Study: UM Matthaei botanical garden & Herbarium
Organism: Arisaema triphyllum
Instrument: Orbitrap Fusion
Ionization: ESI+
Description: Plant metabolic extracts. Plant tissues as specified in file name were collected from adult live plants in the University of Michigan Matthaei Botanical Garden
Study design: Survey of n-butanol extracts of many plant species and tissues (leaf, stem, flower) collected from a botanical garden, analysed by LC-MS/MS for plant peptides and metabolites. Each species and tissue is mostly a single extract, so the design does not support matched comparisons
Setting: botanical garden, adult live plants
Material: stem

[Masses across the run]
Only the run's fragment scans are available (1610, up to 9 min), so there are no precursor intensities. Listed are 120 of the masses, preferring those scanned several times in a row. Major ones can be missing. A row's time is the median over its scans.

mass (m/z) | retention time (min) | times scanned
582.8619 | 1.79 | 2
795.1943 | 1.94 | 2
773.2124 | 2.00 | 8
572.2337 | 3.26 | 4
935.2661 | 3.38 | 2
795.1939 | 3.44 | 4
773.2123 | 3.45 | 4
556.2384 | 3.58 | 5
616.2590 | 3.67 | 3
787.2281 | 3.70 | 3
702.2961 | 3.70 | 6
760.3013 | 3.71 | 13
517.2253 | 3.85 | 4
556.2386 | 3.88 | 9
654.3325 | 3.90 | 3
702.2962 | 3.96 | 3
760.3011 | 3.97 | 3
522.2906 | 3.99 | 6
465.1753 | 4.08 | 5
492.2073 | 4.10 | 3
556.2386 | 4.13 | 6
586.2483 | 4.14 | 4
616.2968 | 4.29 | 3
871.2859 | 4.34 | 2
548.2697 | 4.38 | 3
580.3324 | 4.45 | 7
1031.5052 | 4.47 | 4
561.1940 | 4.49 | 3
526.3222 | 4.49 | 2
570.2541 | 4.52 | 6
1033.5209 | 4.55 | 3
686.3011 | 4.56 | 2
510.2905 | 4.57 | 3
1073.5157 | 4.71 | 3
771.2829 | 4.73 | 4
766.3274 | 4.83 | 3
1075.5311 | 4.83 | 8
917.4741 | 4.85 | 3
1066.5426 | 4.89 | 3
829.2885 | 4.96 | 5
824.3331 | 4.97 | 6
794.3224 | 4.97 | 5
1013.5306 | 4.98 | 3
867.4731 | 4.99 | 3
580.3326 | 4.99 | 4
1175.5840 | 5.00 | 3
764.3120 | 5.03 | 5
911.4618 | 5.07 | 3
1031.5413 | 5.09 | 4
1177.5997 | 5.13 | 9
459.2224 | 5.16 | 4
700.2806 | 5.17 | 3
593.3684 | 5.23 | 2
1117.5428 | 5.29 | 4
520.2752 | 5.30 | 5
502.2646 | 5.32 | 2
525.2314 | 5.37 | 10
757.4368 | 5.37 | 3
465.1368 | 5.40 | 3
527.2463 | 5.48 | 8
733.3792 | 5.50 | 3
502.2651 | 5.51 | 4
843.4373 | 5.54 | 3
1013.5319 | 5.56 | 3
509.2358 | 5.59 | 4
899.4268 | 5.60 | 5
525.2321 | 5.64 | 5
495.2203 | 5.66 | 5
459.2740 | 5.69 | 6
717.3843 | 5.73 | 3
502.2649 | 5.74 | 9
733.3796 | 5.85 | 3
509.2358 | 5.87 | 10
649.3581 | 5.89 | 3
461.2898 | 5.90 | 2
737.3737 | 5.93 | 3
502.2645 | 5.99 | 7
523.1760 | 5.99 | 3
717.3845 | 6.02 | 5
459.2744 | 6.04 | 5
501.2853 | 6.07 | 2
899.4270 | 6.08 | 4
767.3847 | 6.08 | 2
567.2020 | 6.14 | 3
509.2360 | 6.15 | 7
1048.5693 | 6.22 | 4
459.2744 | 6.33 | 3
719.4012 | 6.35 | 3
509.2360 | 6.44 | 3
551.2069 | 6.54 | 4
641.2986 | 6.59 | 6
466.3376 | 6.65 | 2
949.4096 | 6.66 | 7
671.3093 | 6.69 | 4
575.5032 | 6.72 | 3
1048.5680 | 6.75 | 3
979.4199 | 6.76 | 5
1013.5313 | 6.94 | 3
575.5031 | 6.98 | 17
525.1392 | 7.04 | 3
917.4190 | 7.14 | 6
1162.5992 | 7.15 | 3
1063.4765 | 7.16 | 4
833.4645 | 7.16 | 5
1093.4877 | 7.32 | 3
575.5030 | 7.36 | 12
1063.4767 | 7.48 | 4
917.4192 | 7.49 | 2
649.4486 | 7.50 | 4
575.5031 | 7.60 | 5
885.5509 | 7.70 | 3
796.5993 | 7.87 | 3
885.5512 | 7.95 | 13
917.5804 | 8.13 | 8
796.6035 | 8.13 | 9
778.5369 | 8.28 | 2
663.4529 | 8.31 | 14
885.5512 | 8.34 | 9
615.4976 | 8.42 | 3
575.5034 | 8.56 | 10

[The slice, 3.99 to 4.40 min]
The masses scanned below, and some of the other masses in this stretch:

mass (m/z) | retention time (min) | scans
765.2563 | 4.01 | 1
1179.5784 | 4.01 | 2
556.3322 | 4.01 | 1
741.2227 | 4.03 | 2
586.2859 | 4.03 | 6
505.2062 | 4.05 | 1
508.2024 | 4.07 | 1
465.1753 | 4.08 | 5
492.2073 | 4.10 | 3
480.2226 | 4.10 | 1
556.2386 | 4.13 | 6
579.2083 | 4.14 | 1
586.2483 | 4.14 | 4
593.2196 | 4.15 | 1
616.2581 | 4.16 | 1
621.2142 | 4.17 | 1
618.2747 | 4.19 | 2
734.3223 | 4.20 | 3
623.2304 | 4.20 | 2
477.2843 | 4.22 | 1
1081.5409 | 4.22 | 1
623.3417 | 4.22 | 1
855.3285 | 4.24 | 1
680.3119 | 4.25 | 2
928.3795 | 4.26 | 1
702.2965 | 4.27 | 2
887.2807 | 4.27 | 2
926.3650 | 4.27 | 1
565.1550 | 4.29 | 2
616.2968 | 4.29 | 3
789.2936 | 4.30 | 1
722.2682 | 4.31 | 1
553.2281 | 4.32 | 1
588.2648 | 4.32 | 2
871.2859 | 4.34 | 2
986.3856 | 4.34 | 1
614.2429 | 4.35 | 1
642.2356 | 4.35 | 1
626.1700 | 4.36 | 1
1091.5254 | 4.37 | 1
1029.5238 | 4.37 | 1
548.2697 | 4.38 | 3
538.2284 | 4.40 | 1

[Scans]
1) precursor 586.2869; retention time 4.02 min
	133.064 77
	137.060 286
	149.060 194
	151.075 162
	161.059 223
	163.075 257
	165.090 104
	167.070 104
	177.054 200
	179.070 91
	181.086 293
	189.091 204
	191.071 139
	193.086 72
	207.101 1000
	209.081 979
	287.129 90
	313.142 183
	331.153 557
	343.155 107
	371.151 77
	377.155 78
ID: C28H44NO12+; most likely C28H40O12 as [M+NH4]+. No structure assigned. Estimated probability 0.93.
Peak assignments: 331.153 C19H23O5+; 287.129 C17H19O4+; 209.081 C11H13O4+; 207.101 C12H15O3+; 193.086 C11H13O3+; 191.071 C11H11O3+; 189.091 C12H13O2+; 181.086 C10H13O3+; 179.070 C10H11O3+; 177.054 C10H9O3+; 167.070 C9H11O3+; 165.090 C10H13O2+; 163.075 C10H11O2+; 161.059 C10H9O2+; 151.075 C9H11O2+; 149.060 C9H9O2+; 137.060 C8H9O2+; 133.064 C9H9O+

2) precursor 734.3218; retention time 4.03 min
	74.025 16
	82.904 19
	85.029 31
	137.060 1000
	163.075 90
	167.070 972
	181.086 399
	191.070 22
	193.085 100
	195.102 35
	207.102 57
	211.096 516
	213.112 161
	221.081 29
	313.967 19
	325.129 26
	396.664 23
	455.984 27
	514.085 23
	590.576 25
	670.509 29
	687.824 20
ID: C33H52NO17+; most likely C33H48O17 as [M+NH4]+. No structure assigned. Estimated probability 0.98. Likely class: Lignan glycosides.
Peak assignments: 213.112 C11H17O4+; 211.096 C11H15O4+; 207.102 C12H15O3+; 193.085 C11H13O3+; 181.086 C10H13O3+; 167.070 C9H11O3+; 163.075 C10H11O2+; 137.060 C8H9O2+

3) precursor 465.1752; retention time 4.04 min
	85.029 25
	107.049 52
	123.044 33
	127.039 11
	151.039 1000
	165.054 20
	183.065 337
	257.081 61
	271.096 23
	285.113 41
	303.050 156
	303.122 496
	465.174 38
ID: Ion formula probably C23H29O10+. Estimated probability 0.85.
Peak assignments: 465.174 C23H29O10+ precursor; 303.122 C17H19O5+; 303.050 C15H11O7+; 285.113 C17H17O4+; 257.081 C15H13O4+; 183.065 C9H11O4+; 151.039 C8H7O3+; 107.049 C7H7O+

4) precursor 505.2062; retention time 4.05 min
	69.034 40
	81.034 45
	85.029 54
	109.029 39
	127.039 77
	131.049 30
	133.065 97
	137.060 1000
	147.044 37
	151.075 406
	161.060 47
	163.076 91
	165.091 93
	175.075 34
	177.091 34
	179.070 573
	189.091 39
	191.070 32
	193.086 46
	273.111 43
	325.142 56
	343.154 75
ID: Composition C26H33O10+; not identified further. Estimated probability 0.98.
Peak assignments: 343.154 C20H23O5+; 325.142 C20H21O4+; 193.086 C11H13O3+; 179.070 C10H11O3+; 165.091 C10H13O2+; 163.076 C10H11O2+; 161.060 C10H9O2+; 151.075 C9H11O2+; 137.060 C8H9O2+; 133.065 C9H9O+; 127.039 C6H7O3+; 85.029 C4H5O2+; 81.034 C5H5O+; 69.034 C4H5O+

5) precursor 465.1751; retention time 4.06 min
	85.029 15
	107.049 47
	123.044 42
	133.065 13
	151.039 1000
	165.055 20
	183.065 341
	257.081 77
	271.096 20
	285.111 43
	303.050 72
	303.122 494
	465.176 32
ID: Ion formula probably C23H29O10+. Estimated probability 0.85.
Peak assignments: 465.176 C23H29O10+ precursor; 303.122 C17H19O5+; 303.050 C15H11O7+; 285.111 C17H17O4+; 257.081 C15H13O4+; 183.065 C9H11O4+; 151.039 C8H7O3+; 123.044 C7H7O2+; 107.049 C7H7O+

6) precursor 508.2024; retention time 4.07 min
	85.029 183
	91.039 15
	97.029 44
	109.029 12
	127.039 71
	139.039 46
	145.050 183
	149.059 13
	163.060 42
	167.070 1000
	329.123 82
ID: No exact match. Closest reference: Orcinol gentiobioside, Cc1cc(O)cc(OC2OC(COC3OC(CO)C(O)C(O)C3O)C(O)C(O)C2O)c1 ([M+NH4]+ 466.1919), shifted by +42.0106 (+C2H2O). So [M+NH4]+ of C21H30O13. The formula is firmer than the structure.
Peak assignments: 329.123 C15H21O8+; 167.070 C9H11O3+; 163.060 C6H11O5+; 149.059 C9H9O2+; 145.050 C6H9O4+; 127.039 C6H7O3+; 85.029 C4H5O2+

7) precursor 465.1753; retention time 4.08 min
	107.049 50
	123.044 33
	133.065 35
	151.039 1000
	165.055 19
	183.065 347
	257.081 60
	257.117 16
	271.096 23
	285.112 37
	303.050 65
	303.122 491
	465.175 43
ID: Ion formula probably C23H29O10+. Estimated probability 0.85.
Peak assignments: 465.175 C23H29O10+ precursor; 303.122 C17H19O5+; 303.050 C15H11O7+; 257.081 C15H13O4+; 183.065 C9H11O4+; 151.039 C8H7O3+; 107.049 C7H7O+

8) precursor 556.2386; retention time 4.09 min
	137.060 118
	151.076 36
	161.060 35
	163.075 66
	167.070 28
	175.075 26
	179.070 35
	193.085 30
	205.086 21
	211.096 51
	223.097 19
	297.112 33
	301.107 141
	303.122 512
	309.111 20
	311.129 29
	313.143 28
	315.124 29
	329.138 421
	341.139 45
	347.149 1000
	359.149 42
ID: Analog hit: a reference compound | COc1ccc(C2Oc3c(OC)cc(CCCO)cc3C2COC2OC(CO)C(O)C(O)C2O)cc1OC | [M+NH4]+ | delta +1.9793 | +O -CH2. Ion C26H38NO12+, neutral C26H34O12. The scaffold is a hypothesis.
Peak assignments: 359.149 C20H23O6+; 347.149 C19H23O6+; 329.138 C19H21O5+; 303.122 C17H19O5+; 301.107 C17H17O5+; 297.112 C18H17O4+; 179.070 C10H11O3+; 175.075 C11H11O2+; 167.070 C9H11O3+; 163.075 C10H11O2+; 161.060 C10H9O2+; 151.076 C9H11O2+; 137.060 C8H9O2+

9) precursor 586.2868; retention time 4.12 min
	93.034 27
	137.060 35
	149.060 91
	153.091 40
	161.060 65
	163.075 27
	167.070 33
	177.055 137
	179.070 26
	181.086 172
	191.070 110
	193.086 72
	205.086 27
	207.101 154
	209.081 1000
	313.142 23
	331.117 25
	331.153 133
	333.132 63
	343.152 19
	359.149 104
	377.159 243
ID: C28H44NO12+; most likely C28H40O12 as [M+NH4]+. No structure assigned. Estimated probability 0.93.
Peak assignments: 377.159 C20H25O7+; 333.132 C18H21O6+; 331.153 C19H23O5+; 209.081 C11H13O4+; 207.101 C12H15O3+; 193.086 C11H13O3+; 191.070 C11H11O3+; 181.086 C10H13O3+; 177.055 C10H9O3+; 161.060 C10H9O2+; 153.091 C9H13O2+; 149.060 C9H9O2+

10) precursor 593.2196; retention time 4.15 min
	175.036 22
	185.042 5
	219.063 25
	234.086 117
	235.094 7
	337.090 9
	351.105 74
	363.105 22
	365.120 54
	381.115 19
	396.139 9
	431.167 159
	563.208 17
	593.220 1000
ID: C27H38NaO13+; most likely C27H38O13 as [M+Na]+. No structure assigned. Estimated probability 0.99. Likely class: Lignan glycosides.
Peak assignments: 593.220 C27H38NaO13+ precursor; 431.167 C21H28NaO8+; 381.115 C16H22NaO9+; 365.120 C16H22NaO8+; 363.105 C16H20NaO8+; 351.105 C15H20NaO8+; 337.090 C14H18NaO8+; 235.094 C11H16NaO4+; 234.086 C11H15NaO4+•; 219.063 C10H12NaO4+; 175.036 C8H8NaO3+
Ranked candidates for C27H38O13 [M+Na]+: COc1cc(C(O)C(CO)Oc2c(OC)cc(CCCO)cc2OC)ccc1OC1OC(CO)C(O)C(O)C1O: 0.43; other: 0.57

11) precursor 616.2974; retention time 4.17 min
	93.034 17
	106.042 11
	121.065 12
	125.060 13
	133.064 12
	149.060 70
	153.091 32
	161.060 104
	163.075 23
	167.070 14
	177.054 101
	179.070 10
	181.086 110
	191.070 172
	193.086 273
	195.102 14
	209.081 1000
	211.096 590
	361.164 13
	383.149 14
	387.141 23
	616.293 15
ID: C29H46NO13+; most likely C29H42O13 as [M+NH4]+. No structure assigned. This scan alone may not settle the call. Estimated probability 0.76.
Peak assignments: 616.293 C29H46NO13+ precursor; 211.096 C11H15O4+; 209.081 C11H13O4+; 193.086 C11H13O3+; 191.070 C11H11O3+; 181.086 C10H13O3+; 177.054 C10H9O3+; 161.060 C10H9O2+; 149.060 C9H9O2+

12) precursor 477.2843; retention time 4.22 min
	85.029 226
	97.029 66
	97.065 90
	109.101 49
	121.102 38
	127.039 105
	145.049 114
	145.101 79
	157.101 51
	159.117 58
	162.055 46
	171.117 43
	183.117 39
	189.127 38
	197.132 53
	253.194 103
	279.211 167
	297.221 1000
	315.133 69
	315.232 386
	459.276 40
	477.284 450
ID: Composition C27H41O7+; not identified further. Estimated probability 1.00. Likely class: Steroids and steroid derivatives.
Peak assignments: 477.284 C27H41O7+ precursor; 315.232 C21H31O2+; 297.221 C21H29O+; 279.211 C21H27+; 253.194 C19H25+; 197.132 C15H17+; 171.117 C13H15+; 159.117 C12H15+; 157.101 C12H13+; 145.101 C11H13+; 145.049 C6H9O4+; 127.039 C6H7O3+; 109.101 C8H13+; 97.065 C6H9O+; 97.029 C5H5O2+; 85.029 C4H5O2+

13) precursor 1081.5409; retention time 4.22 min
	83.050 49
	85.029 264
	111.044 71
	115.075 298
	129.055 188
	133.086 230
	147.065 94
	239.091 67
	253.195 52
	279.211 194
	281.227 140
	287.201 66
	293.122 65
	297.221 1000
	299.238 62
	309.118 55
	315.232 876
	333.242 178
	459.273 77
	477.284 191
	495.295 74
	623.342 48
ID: Ion formula probably C51H85O24+. Estimated probability 0.88. Likely class: Steroids and steroid derivatives.
Peak assignments: 623.342 C33H51O11+; 495.295 C27H43O8+; 477.284 C27H41O7+; 459.273 C27H39O6+; 333.242 C21H33O3+; 315.232 C21H31O2+; 309.118 C12H21O9+; 299.238 C21H31O+; 297.221 C21H29O+; 293.122 C12H21O8+; 287.201 C19H27O2+; 281.227 C21H29+; 279.211 C21H27+; 253.195 C19H25+; 239.091 C12H15O5+; 147.065 C6H11O4+; 133.086 C6H13O3+; 129.055 C6H9O3+; 115.075 C6H11O2+; 111.044 C6H7O2+; 85.029 C4H5O2+; 83.050 C5H7O+

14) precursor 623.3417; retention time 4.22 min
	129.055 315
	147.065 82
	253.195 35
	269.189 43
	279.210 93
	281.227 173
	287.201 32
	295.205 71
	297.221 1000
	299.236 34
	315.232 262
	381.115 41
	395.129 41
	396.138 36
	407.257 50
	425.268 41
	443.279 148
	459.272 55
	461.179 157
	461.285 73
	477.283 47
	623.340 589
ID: Composition C33H51O11+; not identified further. Estimated probability 0.98. Likely class: Steroids and steroid derivatives.
Peak assignments: 623.340 C33H51O11+ precursor; 477.283 C27H41O7+; 443.279 C27H39O5+; 425.268 C27H37O4+; 315.232 C21H31O2+; 297.221 C21H29O+; 295.205 C21H27O+; 281.227 C21H29+; 279.210 C21H27+; 269.189 C19H25O+; 147.065 C6H11O4+; 129.055 C6H9O3+

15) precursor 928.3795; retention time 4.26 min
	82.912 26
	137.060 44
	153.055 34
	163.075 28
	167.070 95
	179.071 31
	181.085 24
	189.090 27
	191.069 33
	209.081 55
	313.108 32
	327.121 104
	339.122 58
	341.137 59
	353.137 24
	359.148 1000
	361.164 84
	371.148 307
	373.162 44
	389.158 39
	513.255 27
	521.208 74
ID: C43H62NO21+; most likely C43H58O21 as [M+NH4]+. No structure assigned. Estimated probability 0.91. Likely class: 2-arylbenzofuran flavonoids.
Peak assignments: 521.208 C19H37O16+; 371.148 C21H23O6+; 361.164 C20H25O6+; 359.148 C20H23O6+; 341.137 C20H21O5+; 339.122 C20H19O5+; 209.081 C11H13O4+; 167.070 C9H11O3+; 137.060 C8H9O2+

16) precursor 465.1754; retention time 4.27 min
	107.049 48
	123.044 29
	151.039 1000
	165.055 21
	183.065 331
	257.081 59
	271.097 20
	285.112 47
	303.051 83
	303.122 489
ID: Ion formula probably C23H29O10+. Estimated probability 0.85.
Peak assignments: 303.122 C17H19O5+; 303.051 C15H11O7+; 285.112 C17H17O4+; 257.081 C15H13O4+; 183.065 C9H11O4+; 151.039 C8H7O3+; 107.049 C7H7O+

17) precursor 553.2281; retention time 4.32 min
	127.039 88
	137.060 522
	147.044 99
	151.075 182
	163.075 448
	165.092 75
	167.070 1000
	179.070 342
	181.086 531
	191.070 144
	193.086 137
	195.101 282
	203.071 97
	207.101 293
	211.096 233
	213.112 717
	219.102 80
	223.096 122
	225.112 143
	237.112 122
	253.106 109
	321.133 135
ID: Composition C27H37O12+; not identified further. Estimated probability 1.00.
Peak assignments: 321.133 C17H21O6+; 253.106 C13H17O5+; 237.112 C13H17O4+; 225.112 C12H17O4+; 223.096 C12H15O4+; 219.102 C13H15O3+; 213.112 C11H17O4+; 211.096 C11H15O4+; 207.101 C12H15O3+; 203.071 C12H11O3+; 195.101 C11H15O3+; 193.086 C11H13O3+; 191.070 C11H11O3+; 181.086 C10H13O3+; 179.070 C10H11O3+; 167.070 C9H11O3+; 165.092 C10H13O2+; 163.075 C10H11O2+; 151.075 C9H11O2+; 147.044 C9H7O2+; 137.060 C8H9O2+; 127.039 C6H7O3+

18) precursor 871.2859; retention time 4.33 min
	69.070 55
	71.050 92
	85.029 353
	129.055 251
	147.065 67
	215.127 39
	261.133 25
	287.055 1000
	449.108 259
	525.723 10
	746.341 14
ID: Composition C39H51O22+; not identified further. Estimated probability 0.97. Likely class: Flavonoids.
Peak assignments: 449.108 C21H21O11+; 287.055 C15H11O6+; 147.065 C6H11O4+; 129.055 C6H9O3+; 85.029 C4H5O2+; 71.050 C4H7O+; 69.070 C5H9+

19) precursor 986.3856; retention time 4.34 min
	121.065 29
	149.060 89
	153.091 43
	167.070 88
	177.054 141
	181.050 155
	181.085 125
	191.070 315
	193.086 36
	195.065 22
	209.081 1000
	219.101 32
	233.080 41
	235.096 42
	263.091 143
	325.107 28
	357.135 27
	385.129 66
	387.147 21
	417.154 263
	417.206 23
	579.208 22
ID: C45H64NO23+; most likely C45H60O23 as [M+NH4]+. No structure assigned. Estimated probability 0.93. Likely class: Lignan glycosides.
Peak assignments: 417.154 C22H25O8+; 385.129 C21H21O7+; 263.091 C14H15O5+; 235.096 C13H15O4+; 233.080 C13H13O4+; 209.081 C11H13O4+; 191.070 C11H11O3+; 181.085 C10H13O3+; 181.050 C9H9O4+; 177.054 C10H9O3+; 167.070 C9H11O3+; 153.091 C9H13O2+; 149.060 C9H9O2+

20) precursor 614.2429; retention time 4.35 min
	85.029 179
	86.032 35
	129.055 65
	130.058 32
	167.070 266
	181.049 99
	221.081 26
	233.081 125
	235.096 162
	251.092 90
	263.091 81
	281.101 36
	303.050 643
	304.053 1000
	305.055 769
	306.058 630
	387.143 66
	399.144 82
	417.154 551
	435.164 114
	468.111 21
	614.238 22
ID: C28H40NO14+; most likely C28H36O14 as [M+NH4]+. No structure assigned. Estimated probability 0.90. Likely class: Lignan glycosides.
Peak assignments: 614.238 C28H40NO14+ precursor; 435.164 C22H27O9+; 417.154 C22H25O8+; 387.143 C21H23O7+; 306.058 C11H14O10+•; 303.050 C15H11O7+; 263.091 C14H15O5+; 251.092 C13H15O5+; 235.096 C13H15O4+; 233.081 C13H13O4+; 181.049 C9H9O4+; 167.070 C9H11O3+; 129.055 C6H9O3+; 85.029 C4H5O2+
Ranked candidates for C28H36O14 [M+NH4]+: COc1cc(C2OCC(C(=O)c3c(OC)cc(OC4OC(CO)C(O)C(O)C4O)cc3OC)C2CO)cc(OC)c1O: 0.06; COc1cc(C2OC(C(=O)c3cc(OC)c(OC4OC(CO)C(O)C(O)C4O)c(OC)c3)CC2CO)cc(OC)c1O: 0.06; COc1cc(C2OCC3(OC4OC(CO)C(O)C(O)C4O)C(c4cc(OC)c(O)c(OC)c4)OCC23)cc(OC)c1O: 0.05; other: 0.83

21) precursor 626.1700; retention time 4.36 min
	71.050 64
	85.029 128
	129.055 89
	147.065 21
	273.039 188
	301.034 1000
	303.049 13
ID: C27H32NO16+; most likely C27H28O16 as [M+NH4]+. No structure assigned. Estimated probability 0.97.
Peak assignments: 301.034 C15H9O7+; 273.039 C14H9O6+; 129.055 C6H9O3+; 85.029 C4H5O2+; 71.050 C4H7O+

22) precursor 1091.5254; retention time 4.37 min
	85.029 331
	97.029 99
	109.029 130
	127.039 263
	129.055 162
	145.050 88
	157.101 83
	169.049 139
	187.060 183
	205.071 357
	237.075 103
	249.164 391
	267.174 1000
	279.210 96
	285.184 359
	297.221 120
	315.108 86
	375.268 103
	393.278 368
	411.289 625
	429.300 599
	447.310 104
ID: Composition C52H83O24+; not identified further. Estimated probability 0.98. Likely class: Steroids and steroid derivatives.
Peak assignments: 447.310 C27H43O5+; 429.300 C27H41O4+; 411.289 C27H39O3+; 393.278 C27H37O2+; 375.268 C27H35O+; 315.108 C14H19O8+; 297.221 C21H29O+; 285.184 C19H25O2+; 279.210 C21H27+; 267.174 C19H23O+; 249.164 C19H21+; 237.075 C12H13O5+; 205.071 C8H13O6+; 187.060 C8H11O5+; 169.049 C8H9O4+; 157.101 C12H13+; 145.050 C6H9O4+; 129.055 C6H9O3+; 127.039 C6H7O3+; 109.029 C6H5O2+; 97.029 C5H5O2+; 85.029 C4H5O2+

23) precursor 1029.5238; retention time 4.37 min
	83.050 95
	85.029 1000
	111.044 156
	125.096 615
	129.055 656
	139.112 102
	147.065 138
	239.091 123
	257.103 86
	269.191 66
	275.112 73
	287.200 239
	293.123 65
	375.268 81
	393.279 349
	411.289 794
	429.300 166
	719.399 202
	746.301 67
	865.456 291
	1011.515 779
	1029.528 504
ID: Composition C51H81O21+; not identified further. Estimated probability 1.00. Likely class: Steroids and steroid derivatives.
Peak assignments: 1029.528 C51H81O21+ precursor; 1011.515 C51H79O20+; 865.456 C45H69O16+; 719.399 C39H59O12+; 429.300 C27H41O4+; 411.289 C27H39O3+; 393.279 C27H37O2+; 375.268 C27H35O+; 293.123 C12H21O8+; 287.200 C19H27O2+; 275.112 C12H19O7+; 239.091 C12H15O5+; 147.065 C6H11O4+; 139.112 C9H15O+; 129.055 C6H9O3+; 125.096 C8H13O+; 111.044 C6H7O2+; 85.029 C4H5O2+; 83.050 C5H7O+

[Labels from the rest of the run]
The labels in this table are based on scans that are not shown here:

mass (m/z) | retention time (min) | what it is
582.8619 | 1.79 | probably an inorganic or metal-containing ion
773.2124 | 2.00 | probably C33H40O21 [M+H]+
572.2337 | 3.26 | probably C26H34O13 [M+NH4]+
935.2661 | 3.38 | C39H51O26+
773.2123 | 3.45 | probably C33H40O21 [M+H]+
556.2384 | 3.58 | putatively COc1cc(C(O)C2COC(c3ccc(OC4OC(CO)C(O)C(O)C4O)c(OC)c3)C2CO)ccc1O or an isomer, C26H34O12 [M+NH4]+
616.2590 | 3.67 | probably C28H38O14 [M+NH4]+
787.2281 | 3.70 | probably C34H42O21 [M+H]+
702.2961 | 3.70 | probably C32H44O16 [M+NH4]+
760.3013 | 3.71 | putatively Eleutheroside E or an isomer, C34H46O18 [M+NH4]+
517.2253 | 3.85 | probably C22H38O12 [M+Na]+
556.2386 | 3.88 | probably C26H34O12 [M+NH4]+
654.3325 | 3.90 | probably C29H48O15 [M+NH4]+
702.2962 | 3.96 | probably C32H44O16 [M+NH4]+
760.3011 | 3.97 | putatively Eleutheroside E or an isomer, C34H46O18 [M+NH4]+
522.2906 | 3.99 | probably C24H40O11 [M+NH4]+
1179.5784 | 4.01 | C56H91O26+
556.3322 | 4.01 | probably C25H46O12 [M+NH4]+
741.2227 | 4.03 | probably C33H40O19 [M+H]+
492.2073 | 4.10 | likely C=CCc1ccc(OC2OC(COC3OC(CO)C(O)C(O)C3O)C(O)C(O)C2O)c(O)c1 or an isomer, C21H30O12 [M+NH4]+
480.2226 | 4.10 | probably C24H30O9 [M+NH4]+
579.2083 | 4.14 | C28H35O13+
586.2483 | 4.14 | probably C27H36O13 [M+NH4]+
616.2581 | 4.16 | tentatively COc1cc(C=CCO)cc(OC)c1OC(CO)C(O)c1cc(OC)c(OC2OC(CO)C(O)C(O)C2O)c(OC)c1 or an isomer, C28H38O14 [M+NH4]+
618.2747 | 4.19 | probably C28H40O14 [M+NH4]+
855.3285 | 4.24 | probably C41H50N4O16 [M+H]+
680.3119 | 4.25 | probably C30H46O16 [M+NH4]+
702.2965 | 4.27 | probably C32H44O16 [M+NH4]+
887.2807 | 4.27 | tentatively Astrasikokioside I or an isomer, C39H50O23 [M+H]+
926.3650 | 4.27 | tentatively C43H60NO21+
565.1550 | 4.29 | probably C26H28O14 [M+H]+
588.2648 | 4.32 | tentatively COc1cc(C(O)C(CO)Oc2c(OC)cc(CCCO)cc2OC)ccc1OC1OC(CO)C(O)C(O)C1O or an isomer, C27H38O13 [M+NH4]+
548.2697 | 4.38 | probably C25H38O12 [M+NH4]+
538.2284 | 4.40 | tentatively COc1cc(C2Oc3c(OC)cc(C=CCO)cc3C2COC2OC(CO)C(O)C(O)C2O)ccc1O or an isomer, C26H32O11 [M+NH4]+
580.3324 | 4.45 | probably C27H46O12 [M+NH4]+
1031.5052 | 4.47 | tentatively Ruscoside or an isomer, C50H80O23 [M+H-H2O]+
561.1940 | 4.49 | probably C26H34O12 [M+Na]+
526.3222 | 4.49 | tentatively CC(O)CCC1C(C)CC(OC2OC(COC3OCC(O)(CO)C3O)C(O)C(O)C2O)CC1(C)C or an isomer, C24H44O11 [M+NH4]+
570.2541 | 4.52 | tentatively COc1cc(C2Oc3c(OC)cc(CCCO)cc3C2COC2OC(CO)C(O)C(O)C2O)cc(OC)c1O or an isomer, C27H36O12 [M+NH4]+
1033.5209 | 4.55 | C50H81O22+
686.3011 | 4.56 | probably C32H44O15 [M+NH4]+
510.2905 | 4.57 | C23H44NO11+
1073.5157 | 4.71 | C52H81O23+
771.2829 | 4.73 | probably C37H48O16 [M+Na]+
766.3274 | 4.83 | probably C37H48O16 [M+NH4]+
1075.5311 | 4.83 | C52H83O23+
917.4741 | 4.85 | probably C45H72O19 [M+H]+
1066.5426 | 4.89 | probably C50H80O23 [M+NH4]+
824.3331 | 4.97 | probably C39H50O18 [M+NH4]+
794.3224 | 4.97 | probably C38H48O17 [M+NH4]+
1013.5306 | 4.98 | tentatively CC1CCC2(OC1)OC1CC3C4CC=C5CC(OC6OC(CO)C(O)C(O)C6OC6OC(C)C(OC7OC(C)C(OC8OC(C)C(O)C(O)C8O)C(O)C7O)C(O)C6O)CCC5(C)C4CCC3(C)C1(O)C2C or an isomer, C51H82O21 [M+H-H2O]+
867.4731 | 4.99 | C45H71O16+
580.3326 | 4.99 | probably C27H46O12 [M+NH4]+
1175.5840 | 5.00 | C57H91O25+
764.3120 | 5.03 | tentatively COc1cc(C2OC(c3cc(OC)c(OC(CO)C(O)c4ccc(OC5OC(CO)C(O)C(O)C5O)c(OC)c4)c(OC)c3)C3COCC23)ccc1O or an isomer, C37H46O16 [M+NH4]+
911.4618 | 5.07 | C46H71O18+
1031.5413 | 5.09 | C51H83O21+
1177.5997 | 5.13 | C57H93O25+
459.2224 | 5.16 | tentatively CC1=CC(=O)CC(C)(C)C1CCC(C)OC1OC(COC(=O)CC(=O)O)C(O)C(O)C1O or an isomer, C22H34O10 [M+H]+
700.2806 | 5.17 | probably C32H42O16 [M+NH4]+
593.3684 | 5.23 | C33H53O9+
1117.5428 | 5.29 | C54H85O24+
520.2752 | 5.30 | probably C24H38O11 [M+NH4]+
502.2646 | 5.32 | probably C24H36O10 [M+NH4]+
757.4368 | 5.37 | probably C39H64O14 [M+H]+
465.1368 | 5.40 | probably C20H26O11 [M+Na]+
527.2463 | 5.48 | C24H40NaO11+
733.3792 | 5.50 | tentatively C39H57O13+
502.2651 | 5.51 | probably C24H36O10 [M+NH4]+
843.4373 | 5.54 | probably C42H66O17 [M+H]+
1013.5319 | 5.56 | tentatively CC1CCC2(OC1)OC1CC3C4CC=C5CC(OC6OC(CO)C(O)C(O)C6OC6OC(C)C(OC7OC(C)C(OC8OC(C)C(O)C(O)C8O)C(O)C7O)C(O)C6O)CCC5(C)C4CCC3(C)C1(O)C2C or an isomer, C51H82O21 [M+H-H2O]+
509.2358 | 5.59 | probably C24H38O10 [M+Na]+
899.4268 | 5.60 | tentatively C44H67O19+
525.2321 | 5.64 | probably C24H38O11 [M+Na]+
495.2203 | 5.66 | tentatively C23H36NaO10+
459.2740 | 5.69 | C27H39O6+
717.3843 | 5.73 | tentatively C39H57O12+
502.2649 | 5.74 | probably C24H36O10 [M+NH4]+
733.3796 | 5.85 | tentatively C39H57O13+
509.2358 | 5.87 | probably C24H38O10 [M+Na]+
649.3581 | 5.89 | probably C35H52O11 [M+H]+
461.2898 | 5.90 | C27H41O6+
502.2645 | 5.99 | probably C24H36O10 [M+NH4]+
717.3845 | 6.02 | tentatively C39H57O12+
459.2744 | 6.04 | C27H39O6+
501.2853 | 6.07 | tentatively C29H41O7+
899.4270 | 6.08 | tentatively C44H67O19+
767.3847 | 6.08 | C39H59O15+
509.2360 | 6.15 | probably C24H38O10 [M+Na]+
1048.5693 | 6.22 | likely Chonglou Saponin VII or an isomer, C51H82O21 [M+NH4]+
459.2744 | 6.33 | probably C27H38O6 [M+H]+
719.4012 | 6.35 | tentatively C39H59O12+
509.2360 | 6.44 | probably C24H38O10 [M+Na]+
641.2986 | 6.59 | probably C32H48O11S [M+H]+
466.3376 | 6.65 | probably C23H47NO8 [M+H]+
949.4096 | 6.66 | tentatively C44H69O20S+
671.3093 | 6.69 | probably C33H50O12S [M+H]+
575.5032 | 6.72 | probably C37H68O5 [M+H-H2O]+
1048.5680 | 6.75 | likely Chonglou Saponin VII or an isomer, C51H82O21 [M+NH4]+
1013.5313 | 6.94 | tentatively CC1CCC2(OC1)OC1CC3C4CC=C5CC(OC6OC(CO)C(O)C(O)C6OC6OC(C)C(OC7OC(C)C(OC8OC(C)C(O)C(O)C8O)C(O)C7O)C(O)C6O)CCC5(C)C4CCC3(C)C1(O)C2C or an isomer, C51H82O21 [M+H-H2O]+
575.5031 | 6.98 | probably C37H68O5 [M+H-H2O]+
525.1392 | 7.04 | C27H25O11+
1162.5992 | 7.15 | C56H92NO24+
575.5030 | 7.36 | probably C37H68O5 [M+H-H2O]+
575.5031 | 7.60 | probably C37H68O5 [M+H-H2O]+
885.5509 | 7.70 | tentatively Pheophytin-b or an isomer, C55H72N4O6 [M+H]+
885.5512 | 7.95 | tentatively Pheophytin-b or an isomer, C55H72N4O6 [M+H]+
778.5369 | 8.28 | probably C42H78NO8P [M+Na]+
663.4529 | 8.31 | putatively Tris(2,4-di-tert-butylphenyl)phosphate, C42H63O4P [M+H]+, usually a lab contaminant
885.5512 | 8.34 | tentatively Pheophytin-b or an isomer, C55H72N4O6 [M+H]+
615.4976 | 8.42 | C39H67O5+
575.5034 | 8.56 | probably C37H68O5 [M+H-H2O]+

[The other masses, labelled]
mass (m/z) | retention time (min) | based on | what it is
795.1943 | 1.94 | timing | probably [M+Na]+ of the molecule that gives 773.2124 (C33H40O21)
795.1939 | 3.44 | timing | probably [M+Na]+ of the molecule that gives 773.2123 (C33H40O21)
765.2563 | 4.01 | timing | probably [M+Na]+ of the molecule that gives 760.3011 (putatively Eleutheroside E or an isomer)
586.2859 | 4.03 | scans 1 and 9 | probably C28H40O12 [M+NH4]+
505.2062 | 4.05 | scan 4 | C26H33O10+
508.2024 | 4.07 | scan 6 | probably C21H30O13 [M+NH4]+
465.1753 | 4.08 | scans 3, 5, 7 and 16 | tentatively C23H29O10+
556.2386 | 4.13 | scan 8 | probably C26H34O12 [M+NH4]+
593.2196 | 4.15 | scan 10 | probably C27H38O13 [M+Na]+
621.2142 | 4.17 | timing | probably [M+Na]+ of the molecule that gives 616.2581 (C28H38O14)
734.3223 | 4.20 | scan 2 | probably C33H48O17 [M+NH4]+
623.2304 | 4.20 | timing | probably [M+Na]+ of the molecule that gives 618.2747 (C28H40O14)
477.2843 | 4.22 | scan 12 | C27H41O7+
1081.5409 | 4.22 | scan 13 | tentatively C51H85O24+
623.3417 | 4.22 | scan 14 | C33H51O11+
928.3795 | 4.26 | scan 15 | probably C43H58O21 [M+NH4]+
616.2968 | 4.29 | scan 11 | probably C29H42O13 [M+NH4]+
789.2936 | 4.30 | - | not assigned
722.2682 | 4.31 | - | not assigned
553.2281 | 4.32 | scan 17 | C27H37O12+
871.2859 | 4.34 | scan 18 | C39H51O22+
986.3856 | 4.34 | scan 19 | probably C45H60O23 [M+NH4]+
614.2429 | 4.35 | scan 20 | probably C28H36O14 [M+NH4]+
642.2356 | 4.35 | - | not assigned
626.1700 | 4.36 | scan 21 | probably C27H28O16 [M+NH4]+
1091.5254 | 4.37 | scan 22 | C52H83O24+
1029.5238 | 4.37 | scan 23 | C51H81O21+
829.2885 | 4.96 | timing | probably [M+Na]+ of the molecule that gives 824.3331 (C39H50O18)
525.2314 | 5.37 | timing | probably [M+Na]+ of the molecule that gives 520.2752 (C24H38O11)
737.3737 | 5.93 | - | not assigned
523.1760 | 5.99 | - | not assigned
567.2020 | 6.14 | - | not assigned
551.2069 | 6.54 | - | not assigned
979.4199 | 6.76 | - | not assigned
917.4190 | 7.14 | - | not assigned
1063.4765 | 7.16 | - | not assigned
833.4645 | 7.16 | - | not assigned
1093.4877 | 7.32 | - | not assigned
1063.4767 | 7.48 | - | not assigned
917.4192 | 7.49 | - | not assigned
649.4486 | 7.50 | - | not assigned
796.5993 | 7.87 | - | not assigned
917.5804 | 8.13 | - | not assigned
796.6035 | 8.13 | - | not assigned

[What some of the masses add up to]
- At 2.00 min, 2 masses probably come from one molecule, C33H40O21: 773.2124 [M+H]+ and 795.1943 [M+Na]+.
- At 3.45 min, 2 masses probably come from one molecule, C33H40O21: 773.2123 [M+H]+ and 795.1939 [M+Na]+.
- At 3.97 min, 2 masses probably come from one molecule, putatively Eleutheroside E or an isomer (C34H46O18): 760.3011 [M+NH4]+ and 765.2563 [M+Na]+.
- At 4.16 min, 2 masses probably come from one molecule, tentatively COc1cc(C=CCO)cc(OC)c1OC(CO)C(O)c1cc(OC)c(OC2OC(CO)C(O)C(O)C2O)c(OC)c1 or an isomer (C28H38O14): 616.2581 [M+NH4]+ and 621.2142 [M+Na]+.
- At 4.19 min, 2 masses probably come from one molecule, C28H40O14: 618.2747 [M+NH4]+ and 623.2304 [M+Na]+.
- At 4.97 min, 2 masses probably come from one molecule, C39H50O18: 824.3331 [M+NH4]+ and 829.2885 [M+Na]+.
- At 5.30 min, 2 masses probably come from one molecule, C24H38O11: 520.2752 [M+NH4]+ and 525.2314 [M+Na]+.